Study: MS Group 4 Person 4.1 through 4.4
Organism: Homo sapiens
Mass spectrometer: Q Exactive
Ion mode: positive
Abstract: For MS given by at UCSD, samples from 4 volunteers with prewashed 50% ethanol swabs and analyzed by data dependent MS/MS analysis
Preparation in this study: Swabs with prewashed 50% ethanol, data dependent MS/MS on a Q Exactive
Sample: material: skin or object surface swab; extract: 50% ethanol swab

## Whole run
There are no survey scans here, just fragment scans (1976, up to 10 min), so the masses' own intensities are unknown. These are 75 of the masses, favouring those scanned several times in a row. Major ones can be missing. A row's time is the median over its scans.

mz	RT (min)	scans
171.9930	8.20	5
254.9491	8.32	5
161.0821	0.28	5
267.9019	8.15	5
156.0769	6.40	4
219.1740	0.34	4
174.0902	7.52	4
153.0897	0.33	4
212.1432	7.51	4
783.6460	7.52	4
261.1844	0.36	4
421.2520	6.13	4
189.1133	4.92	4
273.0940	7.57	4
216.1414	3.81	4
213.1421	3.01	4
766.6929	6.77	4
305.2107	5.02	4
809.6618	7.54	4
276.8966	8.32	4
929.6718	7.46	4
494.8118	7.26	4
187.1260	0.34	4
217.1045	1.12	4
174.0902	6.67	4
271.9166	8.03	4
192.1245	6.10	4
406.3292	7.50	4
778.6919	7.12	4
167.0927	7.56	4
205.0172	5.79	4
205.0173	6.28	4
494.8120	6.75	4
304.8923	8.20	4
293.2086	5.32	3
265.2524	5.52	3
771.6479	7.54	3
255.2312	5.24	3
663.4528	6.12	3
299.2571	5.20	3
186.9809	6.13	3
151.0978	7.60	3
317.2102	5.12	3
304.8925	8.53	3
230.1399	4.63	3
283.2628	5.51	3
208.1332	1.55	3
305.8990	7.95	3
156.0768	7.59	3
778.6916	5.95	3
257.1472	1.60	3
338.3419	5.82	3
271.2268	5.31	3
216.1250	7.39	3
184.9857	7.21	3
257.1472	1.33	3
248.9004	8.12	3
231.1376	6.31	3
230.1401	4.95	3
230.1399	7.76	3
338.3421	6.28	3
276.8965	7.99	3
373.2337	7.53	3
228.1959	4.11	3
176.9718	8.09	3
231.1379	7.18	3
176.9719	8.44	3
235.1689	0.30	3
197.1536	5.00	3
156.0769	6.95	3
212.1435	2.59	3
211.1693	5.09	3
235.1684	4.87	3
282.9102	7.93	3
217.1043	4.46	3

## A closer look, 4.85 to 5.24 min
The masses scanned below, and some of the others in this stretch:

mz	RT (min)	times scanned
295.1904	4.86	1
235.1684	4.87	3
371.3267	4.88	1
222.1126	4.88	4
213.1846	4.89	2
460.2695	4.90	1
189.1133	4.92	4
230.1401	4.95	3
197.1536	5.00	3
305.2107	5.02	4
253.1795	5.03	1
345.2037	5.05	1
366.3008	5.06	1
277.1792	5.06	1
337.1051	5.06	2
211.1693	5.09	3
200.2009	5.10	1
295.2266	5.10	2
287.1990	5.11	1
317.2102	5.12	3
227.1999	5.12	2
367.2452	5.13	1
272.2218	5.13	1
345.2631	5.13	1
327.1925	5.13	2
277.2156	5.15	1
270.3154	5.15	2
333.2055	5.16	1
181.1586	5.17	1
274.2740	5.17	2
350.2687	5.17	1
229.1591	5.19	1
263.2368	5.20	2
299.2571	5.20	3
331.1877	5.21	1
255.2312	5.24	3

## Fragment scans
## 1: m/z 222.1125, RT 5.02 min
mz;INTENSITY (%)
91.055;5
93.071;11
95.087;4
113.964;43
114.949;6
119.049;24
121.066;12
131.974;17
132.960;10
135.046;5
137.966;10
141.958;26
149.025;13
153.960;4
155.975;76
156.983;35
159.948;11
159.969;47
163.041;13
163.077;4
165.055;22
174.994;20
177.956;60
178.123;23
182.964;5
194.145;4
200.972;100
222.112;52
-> Tentative composition C12H16NO3+. The call may need more than this one scan. Some main peaks are unassigned, so the spectrum may be mixed.

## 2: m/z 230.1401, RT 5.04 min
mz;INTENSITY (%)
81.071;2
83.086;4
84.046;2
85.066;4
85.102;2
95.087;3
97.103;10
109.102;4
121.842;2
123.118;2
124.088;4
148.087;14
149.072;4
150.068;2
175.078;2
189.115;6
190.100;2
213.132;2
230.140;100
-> Tentative composition C12H16N5+. The call may need more than this one scan.

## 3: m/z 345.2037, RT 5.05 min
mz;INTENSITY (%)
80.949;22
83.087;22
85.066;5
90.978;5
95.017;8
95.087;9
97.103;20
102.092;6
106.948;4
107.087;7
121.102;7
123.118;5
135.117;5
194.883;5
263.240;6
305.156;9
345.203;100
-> By mass alone: 135.117 C10H15+, 85.066 C5H9O+.

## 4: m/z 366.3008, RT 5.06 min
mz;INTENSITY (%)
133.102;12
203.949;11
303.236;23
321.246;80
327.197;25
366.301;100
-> Mass differences fit C2H7N to 321.246. By mass alone: 133.102 C10H13+.

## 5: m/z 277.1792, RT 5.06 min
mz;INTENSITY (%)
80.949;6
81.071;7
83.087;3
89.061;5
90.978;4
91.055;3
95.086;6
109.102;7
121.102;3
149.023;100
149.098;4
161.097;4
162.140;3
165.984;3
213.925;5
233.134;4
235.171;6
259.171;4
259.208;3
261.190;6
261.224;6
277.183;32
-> Ion C17H25O3+, likely [M+H]+ of C17H24O3; structure open. This scan alone may not settle the call.
Ranked candidates for C17H24O3 [M+H]+: 3,5-Di-tert-butyl-4-hydroxycinnamic acid, (E)-, CC(C)(C)c1cc(C=CC(=O)O)cc(C(C)(C)C)c1O 0.43 | butyl 3-(4-butoxyphenyl)prop-2-enoate, CCCCOC(=O)C=Cc1ccc(OCCCC)cc1 0.03 | none of these 0.54

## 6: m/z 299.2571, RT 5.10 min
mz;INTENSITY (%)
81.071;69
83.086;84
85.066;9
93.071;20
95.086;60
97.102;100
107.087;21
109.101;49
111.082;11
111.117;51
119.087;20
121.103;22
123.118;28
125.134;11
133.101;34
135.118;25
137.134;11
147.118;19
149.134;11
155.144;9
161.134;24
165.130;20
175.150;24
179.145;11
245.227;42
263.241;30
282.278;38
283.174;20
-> Ion C18H35O3+, likely [M+H]+ of C18H34O3; structure open.
Ranked candidates for C18H34O3 [M+H]+: FA 18:1+1O, CCCCCCCCC1OC1CCCCCCCC(=O)O 0.31 | 10-Oxooctadecanoic acid, CCCCCCCCC(=O)CCCCCCCCC(=O)O 0.05 | 12-Oxooctadecanoic acid, CCCCCCC(=O)CCCCCCCCCCC(=O)O 0.04 | none of these 0.60

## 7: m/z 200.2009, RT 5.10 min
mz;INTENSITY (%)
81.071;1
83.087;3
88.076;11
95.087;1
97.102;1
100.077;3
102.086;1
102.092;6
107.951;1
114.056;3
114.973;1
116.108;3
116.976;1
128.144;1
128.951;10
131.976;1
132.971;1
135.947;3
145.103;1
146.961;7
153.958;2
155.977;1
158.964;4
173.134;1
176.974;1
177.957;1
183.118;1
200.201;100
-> Fragment formulas: 102.092 C5H12NO+, 88.076 C4H10NO+. Ion C12H26NO+, likely [M+H]+ of C12H25NO; structure open.

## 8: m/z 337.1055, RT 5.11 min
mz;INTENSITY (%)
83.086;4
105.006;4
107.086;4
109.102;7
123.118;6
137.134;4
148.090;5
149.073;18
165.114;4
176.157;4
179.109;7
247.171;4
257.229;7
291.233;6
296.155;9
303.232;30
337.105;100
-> Tentative composition C18H18NaO5+. This scan alone may not settle the call.

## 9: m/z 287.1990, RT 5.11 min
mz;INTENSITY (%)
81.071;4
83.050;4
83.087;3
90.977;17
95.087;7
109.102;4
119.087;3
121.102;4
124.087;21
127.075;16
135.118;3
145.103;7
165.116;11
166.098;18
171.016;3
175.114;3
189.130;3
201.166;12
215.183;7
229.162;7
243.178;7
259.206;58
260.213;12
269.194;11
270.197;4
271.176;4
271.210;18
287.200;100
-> Mass differences fit CO to 259.206. By mass alone: 135.118 C10H15+, 127.075 C7H11O2+, 124.087 C6H10N3+.

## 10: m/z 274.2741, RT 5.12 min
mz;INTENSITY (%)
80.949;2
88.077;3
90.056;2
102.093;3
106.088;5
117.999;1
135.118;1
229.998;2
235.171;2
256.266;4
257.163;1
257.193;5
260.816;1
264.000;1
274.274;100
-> Peaks explained: 102.093 C5H12NO+, 88.077 C4H10NO+. Ion formula C16H36NO2+; adduct and structure open.

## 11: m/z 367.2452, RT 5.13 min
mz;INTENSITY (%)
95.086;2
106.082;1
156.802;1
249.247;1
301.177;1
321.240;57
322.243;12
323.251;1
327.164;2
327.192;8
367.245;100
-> Tentative composition C19H36NaO5+.

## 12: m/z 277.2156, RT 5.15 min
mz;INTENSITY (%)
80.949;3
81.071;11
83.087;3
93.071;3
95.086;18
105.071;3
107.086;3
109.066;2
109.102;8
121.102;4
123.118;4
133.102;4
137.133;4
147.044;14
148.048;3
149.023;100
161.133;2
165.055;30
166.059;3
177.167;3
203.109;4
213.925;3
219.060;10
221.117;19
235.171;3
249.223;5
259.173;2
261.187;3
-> Ion formula C18H29O2+; adduct and structure open. This scan alone may not settle the call. Some main peaks are unassigned, so the spectrum may be mixed.

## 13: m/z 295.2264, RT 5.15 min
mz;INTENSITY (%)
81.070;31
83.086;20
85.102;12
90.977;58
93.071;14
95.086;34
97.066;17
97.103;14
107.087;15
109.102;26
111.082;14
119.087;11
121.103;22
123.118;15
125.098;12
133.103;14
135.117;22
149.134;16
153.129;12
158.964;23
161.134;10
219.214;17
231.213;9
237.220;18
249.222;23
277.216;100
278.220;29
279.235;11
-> Peaks explained: 249.222 C17H29O+, 109.102 C8H13+, 95.086 C7H11+, 81.070 C6H9+. Ion formula C18H31O3+; adduct and structure open.

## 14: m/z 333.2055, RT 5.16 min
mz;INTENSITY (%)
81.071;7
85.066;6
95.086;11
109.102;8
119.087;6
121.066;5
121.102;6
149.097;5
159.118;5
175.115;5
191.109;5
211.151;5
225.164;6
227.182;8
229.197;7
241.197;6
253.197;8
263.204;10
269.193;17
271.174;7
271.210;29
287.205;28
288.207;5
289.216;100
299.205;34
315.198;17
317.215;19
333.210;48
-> Peaks explained: 253.197 C19H25+, 241.197 C18H25+, 225.164 C17H21+, 109.102 C8H13+, 95.086 C7H11+, 81.071 C6H9+. Ion C20H29O4+, likely [M+H]+ of C20H28O4; structure open.

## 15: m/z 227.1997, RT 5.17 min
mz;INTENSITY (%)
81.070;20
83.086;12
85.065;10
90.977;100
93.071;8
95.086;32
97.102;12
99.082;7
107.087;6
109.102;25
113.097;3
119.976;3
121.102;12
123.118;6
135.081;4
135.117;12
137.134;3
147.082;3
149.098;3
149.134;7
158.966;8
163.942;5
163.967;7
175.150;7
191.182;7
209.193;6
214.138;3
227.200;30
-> Assigned ions: 109.102 C8H13+, 95.086 C7H11+, 83.086 C6H11+, 81.070 C6H9+. Ion C14H27O2+, likely [M+H]+ of C14H26O2; structure open.

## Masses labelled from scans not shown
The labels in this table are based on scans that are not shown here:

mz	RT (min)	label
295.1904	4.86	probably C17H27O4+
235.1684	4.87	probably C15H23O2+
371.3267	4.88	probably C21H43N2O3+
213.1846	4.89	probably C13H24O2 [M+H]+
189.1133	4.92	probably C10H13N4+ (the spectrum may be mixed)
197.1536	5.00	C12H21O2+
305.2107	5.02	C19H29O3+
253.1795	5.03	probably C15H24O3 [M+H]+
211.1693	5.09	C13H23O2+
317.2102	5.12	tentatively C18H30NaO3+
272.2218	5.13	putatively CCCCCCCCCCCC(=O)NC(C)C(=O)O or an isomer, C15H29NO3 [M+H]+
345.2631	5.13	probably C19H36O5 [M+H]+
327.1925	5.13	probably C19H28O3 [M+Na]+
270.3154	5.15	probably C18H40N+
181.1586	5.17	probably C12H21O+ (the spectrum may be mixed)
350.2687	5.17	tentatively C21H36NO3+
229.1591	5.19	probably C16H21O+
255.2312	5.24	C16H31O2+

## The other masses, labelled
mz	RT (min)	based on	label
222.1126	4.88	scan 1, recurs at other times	tentatively C12H16NO3+ (the spectrum may be mixed) (perhaps background, or a peak's tail)
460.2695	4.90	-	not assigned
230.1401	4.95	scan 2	tentatively C12H16N5+
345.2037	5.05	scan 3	not assigned
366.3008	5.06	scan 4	not assigned
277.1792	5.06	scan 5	probably C17H24O3 [M+H]+
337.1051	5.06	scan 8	tentatively C18H18NaO5+
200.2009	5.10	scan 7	probably C12H25NO [M+H]+
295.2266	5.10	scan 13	probably C18H31O3+
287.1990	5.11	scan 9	not assigned
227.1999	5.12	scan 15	probably C14H26O2 [M+H]+
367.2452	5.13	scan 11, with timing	probably [M+Na]+ of the molecule that gives 345.2631 (C19H36O5)
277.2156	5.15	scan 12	probably C18H29O2+ (the spectrum may be mixed)
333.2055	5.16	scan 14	probably C20H28O4 [M+H]+
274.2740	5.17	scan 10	probably C16H36NO2+
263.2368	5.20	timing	probably [M+H-2H2O]+ of the molecule that gives 299.2571 (C18H34O3)
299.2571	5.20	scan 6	probably C18H34O3 [M+H]+
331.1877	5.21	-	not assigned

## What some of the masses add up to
- At 5.13 min, 2 masses probably come from one molecule, C19H36O5: 345.2631 [M+H]+ and 367.2452 [M+Na]+.
- At 5.20 min, 2 masses probably come from one molecule, C18H34O3: 299.2571 [M+H]+ and 263.2368 [M+H-2H2O]+.